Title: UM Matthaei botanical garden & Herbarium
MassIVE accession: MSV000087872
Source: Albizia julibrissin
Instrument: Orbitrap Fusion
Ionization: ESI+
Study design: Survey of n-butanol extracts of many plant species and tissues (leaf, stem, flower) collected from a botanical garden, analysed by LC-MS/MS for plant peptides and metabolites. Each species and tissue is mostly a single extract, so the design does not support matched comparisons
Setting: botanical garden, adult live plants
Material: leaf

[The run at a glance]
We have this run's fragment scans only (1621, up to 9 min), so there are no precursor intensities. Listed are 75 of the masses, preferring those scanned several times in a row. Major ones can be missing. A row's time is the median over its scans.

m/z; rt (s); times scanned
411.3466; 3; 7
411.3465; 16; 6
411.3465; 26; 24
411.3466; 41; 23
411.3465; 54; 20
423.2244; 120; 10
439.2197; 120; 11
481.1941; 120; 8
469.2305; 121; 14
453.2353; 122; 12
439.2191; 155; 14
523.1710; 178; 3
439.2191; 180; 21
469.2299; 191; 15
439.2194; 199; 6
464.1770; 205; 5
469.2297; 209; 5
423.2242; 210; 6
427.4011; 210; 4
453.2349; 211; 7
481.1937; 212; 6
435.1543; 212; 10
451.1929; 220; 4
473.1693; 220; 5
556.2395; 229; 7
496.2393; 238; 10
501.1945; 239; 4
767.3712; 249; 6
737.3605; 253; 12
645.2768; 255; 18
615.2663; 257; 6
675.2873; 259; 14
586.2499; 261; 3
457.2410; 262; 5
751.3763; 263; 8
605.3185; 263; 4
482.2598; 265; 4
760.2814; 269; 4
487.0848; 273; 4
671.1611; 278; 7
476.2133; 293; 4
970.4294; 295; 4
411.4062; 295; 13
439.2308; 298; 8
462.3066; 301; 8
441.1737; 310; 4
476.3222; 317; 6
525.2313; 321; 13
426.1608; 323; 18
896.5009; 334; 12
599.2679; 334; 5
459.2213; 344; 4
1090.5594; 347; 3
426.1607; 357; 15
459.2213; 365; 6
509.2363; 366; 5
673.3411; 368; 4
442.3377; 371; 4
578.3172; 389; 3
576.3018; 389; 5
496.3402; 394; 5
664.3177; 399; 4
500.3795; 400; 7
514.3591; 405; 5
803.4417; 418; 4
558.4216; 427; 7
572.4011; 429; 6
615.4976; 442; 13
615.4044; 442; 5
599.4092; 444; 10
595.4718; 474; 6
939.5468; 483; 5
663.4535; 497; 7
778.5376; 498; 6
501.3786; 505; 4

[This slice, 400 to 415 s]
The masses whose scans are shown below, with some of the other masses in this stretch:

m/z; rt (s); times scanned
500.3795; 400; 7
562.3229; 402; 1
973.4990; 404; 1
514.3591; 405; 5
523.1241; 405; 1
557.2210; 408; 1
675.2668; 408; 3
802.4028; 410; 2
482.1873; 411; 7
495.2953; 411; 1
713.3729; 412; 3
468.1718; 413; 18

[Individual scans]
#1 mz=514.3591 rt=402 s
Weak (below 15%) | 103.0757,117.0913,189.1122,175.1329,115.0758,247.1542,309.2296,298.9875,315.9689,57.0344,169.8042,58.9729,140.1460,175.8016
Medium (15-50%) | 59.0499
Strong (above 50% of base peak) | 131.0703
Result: Ion C24H52NO10+, likely [M+NH4]+ of C24H48O10; structure open.
Assigned peaks: m/z 59.0499 C3H7O+; m/z 103.0757 C5H11O2+; m/z 117.0913 C6H13O2+; m/z 131.0703 C6H11O3+; m/z 189.1122 C9H17O4+
Candidates for C24H48O10 [M+NH4]+, with the chance of each: CC(O)COC(C)COC(C)COC(C)COC(C)COC(C)COC(C)COC(C)C(=O)O (in silico) 0.16; CC(O)COC(C)COC(C)COC(C)C(=O)OC(C)COC(C)COC(C)COC(C)CO 0.08; CC(O)COC(C)COC(C)COC(C)COC(C)COC(C)COC(C)COCCC(=O)O 0.04; not listed 0.72

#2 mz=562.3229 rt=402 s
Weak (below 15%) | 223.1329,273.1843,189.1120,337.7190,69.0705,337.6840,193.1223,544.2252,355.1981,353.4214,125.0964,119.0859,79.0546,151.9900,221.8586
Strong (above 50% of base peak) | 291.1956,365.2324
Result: Tentative formulas, best first: C27H48NO11+, score 0.77. Under C27H48NO11+: fragments: 365.2324 C21H33O5+, 355.1981 C15H31O9+, 291.1956 C18H27O3+, 273.1843 C18H25O2+, 223.1329 C13H19O3+, 193.1223 C12H17O2+, 189.1120 C9H17O4+, 125.0964 C8H13O+, 119.0859 C9H11+, 79.0546 C6H7+, 69.0705 C5H9+.

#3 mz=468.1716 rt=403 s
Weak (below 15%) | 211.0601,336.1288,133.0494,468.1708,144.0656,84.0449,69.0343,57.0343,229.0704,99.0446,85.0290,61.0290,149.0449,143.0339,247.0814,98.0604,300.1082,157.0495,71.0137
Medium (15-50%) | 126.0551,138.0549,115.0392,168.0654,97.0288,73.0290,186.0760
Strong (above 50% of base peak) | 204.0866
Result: Composition C18H30NO13+; not identified further. Likely class: Organooxygen compounds.
Assigned peaks: m/z 69.0343 C4H5O+; m/z 73.0290 C3H5O2+; m/z 84.0449 C4H6NO+; m/z 97.0288 C5H5O2+; m/z 115.0392 C5H7O3+; m/z 126.0551 C6H8NO2+; m/z 133.0494 C5H9O4+; m/z 138.0549 C7H8NO2+; m/z 144.0656 C6H10NO3+; m/z 168.0654 C8H10NO3+; m/z 186.0760 C8H12NO4+; m/z 204.0866 C8H14NO5+; m/z 211.0601 C10H11O5+; m/z 336.1288 C13H22NO9+; m/z 468.1708 C18H30NO13+ precursor

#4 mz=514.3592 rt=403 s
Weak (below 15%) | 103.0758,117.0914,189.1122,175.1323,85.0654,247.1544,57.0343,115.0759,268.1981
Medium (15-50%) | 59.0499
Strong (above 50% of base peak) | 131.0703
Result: Ion C24H52NO10+, likely [M+NH4]+ of C24H48O10; structure open.
Assigned peaks: m/z 59.0499 C3H7O+; m/z 103.0758 C5H11O2+; m/z 117.0914 C6H13O2+; m/z 131.0703 C6H11O3+; m/z 189.1122 C9H17O4+
Candidates for C24H48O10 [M+NH4]+, with the chance of each: CC(O)COC(C)COC(C)COC(C)COC(C)COC(C)COC(C)COC(C)C(=O)O (in silico) 0.16; CC(O)COC(C)COC(C)COC(C)C(=O)OC(C)COC(C)COC(C)COC(C)CO 0.08; CC(O)COC(C)COC(C)COC(C)COC(C)COC(C)COC(C)COCCC(=O)O 0.04; not listed 0.72

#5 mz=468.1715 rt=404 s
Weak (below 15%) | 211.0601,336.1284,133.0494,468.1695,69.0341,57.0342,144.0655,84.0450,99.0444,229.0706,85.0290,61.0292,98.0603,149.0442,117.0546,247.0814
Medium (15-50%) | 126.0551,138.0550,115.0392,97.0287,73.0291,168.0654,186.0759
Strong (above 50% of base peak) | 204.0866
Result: Composition C18H30NO13+; not identified further. Likely class: Organooxygen compounds.
Assigned peaks: m/z 57.0342 C3H5O+; m/z 69.0341 C4H5O+; m/z 73.0291 C3H5O2+; m/z 97.0287 C5H5O2+; m/z 115.0392 C5H7O3+; m/z 126.0551 C6H8NO2+; m/z 133.0494 C5H9O4+; m/z 138.0550 C7H8NO2+; m/z 168.0654 C8H10NO3+; m/z 186.0759 C8H12NO4+; m/z 204.0866 C8H14NO5+; m/z 211.0601 C10H11O5+; m/z 336.1284 C13H22NO9+; m/z 468.1695 C18H30NO13+ precursor

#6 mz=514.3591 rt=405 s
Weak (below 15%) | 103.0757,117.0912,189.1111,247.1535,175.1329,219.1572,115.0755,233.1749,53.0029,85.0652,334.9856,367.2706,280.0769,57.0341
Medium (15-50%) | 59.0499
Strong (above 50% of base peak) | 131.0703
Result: Ion C24H52NO10+, likely [M+NH4]+ of C24H48O10; structure open.
Assigned peaks: m/z 59.0499 C3H7O+; m/z 103.0757 C5H11O2+; m/z 117.0912 C6H13O2+; m/z 131.0703 C6H11O3+
Candidates for C24H48O10 [M+NH4]+, with the chance of each: CC(O)COC(C)COC(C)COC(C)COC(C)COC(C)COC(C)COC(C)C(=O)O (in silico) 0.16; CC(O)COC(C)COC(C)COC(C)C(=O)OC(C)COC(C)COC(C)COC(C)CO 0.08; CC(O)COC(C)COC(C)COC(C)COC(C)COC(C)COC(C)COCCC(=O)O 0.04; not listed 0.72

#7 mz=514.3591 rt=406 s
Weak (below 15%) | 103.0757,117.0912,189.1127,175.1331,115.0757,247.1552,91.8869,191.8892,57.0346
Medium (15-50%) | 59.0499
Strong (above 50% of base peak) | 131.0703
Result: Ion C24H52NO10+, likely [M+NH4]+ of C24H48O10; structure open.
Assigned peaks: m/z 59.0499 C3H7O+; m/z 103.0757 C5H11O2+; m/z 117.0912 C6H13O2+; m/z 131.0703 C6H11O3+; m/z 189.1127 C9H17O4+
Candidates for C24H48O10 [M+NH4]+, with the chance of each: CC(O)COC(C)COC(C)COC(C)COC(C)COC(C)COC(C)COC(C)C(=O)O (in silico) 0.16; CC(O)COC(C)COC(C)COC(C)C(=O)OC(C)COC(C)COC(C)COC(C)CO 0.08; CC(O)COC(C)COC(C)COC(C)COC(C)COC(C)COC(C)COCCC(=O)O 0.04; not listed 0.72

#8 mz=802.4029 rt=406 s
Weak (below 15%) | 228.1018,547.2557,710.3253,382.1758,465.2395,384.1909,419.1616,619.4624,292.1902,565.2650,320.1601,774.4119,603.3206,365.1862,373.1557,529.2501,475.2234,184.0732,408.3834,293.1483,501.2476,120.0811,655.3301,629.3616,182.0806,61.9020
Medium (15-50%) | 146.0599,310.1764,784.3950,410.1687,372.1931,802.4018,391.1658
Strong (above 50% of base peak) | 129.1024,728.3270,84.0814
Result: Best ion formula, uncertain: C44H52N9O6+.
Assigned peaks: m/z 84.0814 C5H10N+; m/z 120.0811 C8H10N+; m/z 129.1024 C6H13N2O+; m/z 146.0599 C9H8NO+; m/z 228.1018 C14H14NO2+; m/z 293.1483 C11H17N8O2+; m/z 310.1764 C15H24N3O4+; m/z 365.1862 C22H25N2O3+; m/z 373.1557 C23H21N2O3+; m/z 410.1687 C18H20N9O3+; m/z 501.2476 C24H33N6O6+; m/z 529.2501 C35H33N2O3+; m/z 710.3253 C42H42N6O5+•; m/z 774.4119 C43H52N9O5+ (CO lost); m/z 784.3950 C44H50N9O5+ (H2O lost); m/z 802.4018 C44H52N9O6+ precursor

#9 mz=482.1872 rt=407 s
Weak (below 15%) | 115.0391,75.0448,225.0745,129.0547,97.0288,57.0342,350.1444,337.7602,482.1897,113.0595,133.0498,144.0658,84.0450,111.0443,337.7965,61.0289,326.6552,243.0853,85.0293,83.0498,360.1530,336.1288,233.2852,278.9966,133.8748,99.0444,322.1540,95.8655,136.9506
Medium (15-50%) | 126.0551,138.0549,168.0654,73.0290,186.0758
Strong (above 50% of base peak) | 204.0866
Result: Composition C19H32NO13+; not identified further. Likely class: Organooxygen compounds.
Assigned peaks: m/z 57.0342 C3H5O+; m/z 73.0290 C3H5O2+; m/z 75.0448 C3H7O2+; m/z 97.0288 C5H5O2+; m/z 115.0391 C5H7O3+; m/z 126.0551 C6H8NO2+; m/z 129.0547 C6H9O3+; m/z 138.0549 C7H8NO2+; m/z 168.0654 C8H10NO3+; m/z 186.0758 C8H12NO4+; m/z 204.0866 C8H14NO5+; m/z 350.1444 C14H24NO9+; m/z 482.1897 C19H32NO13+ precursor

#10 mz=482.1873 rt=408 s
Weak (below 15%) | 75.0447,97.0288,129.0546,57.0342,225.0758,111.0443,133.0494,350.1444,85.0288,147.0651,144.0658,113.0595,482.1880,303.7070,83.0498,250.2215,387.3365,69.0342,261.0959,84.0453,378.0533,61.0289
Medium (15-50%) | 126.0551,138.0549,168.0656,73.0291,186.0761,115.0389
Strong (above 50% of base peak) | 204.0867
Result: Composition C19H32NO13+; not identified further. Likely class: Organooxygen compounds.
Assigned peaks: m/z 57.0342 C3H5O+; m/z 73.0291 C3H5O2+; m/z 75.0447 C3H7O2+; m/z 97.0288 C5H5O2+; m/z 111.0443 C6H7O2+; m/z 115.0389 C5H7O3+; m/z 126.0551 C6H8NO2+; m/z 129.0546 C6H9O3+; m/z 133.0494 C5H9O4+; m/z 138.0549 C7H8NO2+; m/z 168.0656 C8H10NO3+; m/z 186.0761 C8H12NO4+; m/z 204.0867 C8H14NO5+; m/z 225.0758 C11H13O5+; m/z 350.1444 C14H24NO9+; m/z 482.1880 C19H32NO13+ precursor

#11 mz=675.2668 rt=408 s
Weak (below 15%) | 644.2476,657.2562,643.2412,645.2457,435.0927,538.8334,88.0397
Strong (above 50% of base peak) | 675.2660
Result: Tentative formulas, best first: C35H39N4O10+, score 0.22. Mass differences fit H2O to 657.2562, CH4O to 643.2412. Fragments with one fitting formula: 88.0397 C3H6NO2+.

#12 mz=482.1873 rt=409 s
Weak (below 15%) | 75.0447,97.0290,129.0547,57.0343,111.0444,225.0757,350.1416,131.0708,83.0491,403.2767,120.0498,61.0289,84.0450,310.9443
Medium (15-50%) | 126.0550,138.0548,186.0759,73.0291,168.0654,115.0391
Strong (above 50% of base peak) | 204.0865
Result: Composition C19H32NO13+; not identified further. Likely class: Organooxygen compounds.
Assigned peaks: m/z 57.0343 C3H5O+; m/z 73.0291 C3H5O2+; m/z 75.0447 C3H7O2+; m/z 97.0290 C5H5O2+; m/z 111.0444 C6H7O2+; m/z 115.0391 C5H7O3+; m/z 126.0550 C6H8NO2+; m/z 129.0547 C6H9O3+; m/z 138.0548 C7H8NO2+; m/z 168.0654 C8H10NO3+; m/z 186.0759 C8H12NO4+; m/z 204.0865 C8H14NO5+; m/z 225.0757 C11H13O5+

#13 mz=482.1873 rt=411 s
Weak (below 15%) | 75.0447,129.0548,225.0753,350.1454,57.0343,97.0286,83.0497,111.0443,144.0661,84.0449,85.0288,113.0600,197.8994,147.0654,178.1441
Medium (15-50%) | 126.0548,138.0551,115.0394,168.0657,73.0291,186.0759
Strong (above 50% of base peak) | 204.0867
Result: Composition C19H32NO13+; not identified further. Likely class: Organooxygen compounds.
Assigned peaks: m/z 57.0343 C3H5O+; m/z 73.0291 C3H5O2+; m/z 75.0447 C3H7O2+; m/z 83.0497 C5H7O+; m/z 84.0449 C4H6NO+; m/z 85.0288 C4H5O2+; m/z 97.0286 C5H5O2+; m/z 111.0443 C6H7O2+; m/z 115.0394 C5H7O3+; m/z 126.0548 C6H8NO2+; m/z 129.0548 C6H9O3+; m/z 138.0551 C7H8NO2+; m/z 144.0661 C6H10NO3+; m/z 168.0657 C8H10NO3+; m/z 186.0759 C8H12NO4+; m/z 204.0867 C8H14NO5+; m/z 225.0753 C11H13O5+; m/z 350.1454 C14H24NO9+

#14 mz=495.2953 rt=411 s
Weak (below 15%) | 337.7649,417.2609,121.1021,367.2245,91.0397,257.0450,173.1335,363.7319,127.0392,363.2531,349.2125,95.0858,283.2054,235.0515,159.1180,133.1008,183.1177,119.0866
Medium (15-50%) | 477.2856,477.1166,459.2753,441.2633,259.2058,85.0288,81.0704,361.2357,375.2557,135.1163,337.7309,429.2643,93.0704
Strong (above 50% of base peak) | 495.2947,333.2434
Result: Best ion formula, uncertain: C27H43O8+.
Assigned peaks: m/z 81.0704 C6H9+; m/z 85.0288 C4H5O2+; m/z 91.0397 C3H7O3+; m/z 93.0704 C7H9+; m/z 95.0858 C7H11+; m/z 119.0866 C9H11+; m/z 121.1021 C9H13+; m/z 127.0392 C6H7O3+; m/z 133.1008 C10H13+; m/z 135.1163 C10H15+; m/z 159.1180 C12H15+; m/z 173.1335 C13H17+; m/z 183.1177 C14H15+; m/z 257.0450 C14H9O5+; m/z 259.2058 C18H27O+; m/z 283.2054 C20H27O+; m/z 333.2434 C21H33O3+; m/z 363.2531 C22H35O4+; m/z 375.2557 C23H35O4+; m/z 429.2643 C26H37O5+; m/z 441.2633 C27H37O5+ (3 H2O lost); m/z 459.2753 C27H39O6+ (2 H2O lost); m/z 477.2856 C27H41O7+ (H2O lost); m/z 495.2947 C27H43O8+ precursor

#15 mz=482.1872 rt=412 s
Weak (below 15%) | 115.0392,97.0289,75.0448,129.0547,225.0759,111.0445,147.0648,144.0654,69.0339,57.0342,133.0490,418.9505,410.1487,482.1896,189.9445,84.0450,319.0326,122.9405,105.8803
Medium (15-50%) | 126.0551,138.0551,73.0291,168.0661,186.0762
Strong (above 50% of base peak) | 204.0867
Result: Composition C19H32NO13+; not identified further. Likely class: Organooxygen compounds.
Assigned peaks: m/z 57.0342 C3H5O+; m/z 69.0339 C4H5O+; m/z 73.0291 C3H5O2+; m/z 75.0448 C3H7O2+; m/z 97.0289 C5H5O2+; m/z 111.0445 C6H7O2+; m/z 115.0392 C5H7O3+; m/z 126.0551 C6H8NO2+; m/z 129.0547 C6H9O3+; m/z 133.0490 C5H9O4+; m/z 138.0551 C7H8NO2+; m/z 144.0654 C6H10NO3+; m/z 147.0648 C6H11O4+; m/z 168.0661 C8H10NO3+; m/z 186.0762 C8H12NO4+; m/z 204.0867 C8H14NO5+; m/z 225.0759 C11H13O5+; m/z 482.1896 C19H32NO13+ precursor

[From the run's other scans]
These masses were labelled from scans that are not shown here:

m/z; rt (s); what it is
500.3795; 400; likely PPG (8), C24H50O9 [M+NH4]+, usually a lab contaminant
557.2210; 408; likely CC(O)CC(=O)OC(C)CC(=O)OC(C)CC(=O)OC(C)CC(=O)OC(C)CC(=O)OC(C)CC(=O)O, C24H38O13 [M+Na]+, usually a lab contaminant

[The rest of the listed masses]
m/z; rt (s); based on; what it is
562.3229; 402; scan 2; unknown
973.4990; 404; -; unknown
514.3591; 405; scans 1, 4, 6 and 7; probably C24H48O10 [M+NH4]+
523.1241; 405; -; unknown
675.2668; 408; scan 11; unknown
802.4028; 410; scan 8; tentatively C44H52N9O6+
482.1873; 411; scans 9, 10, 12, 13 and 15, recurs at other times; C19H32NO13+ (perhaps background, or a peak's tail)
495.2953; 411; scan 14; tentatively C27H43O8+
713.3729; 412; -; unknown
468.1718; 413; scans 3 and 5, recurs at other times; C18H30NO13+ (perhaps background, or a peak's tail)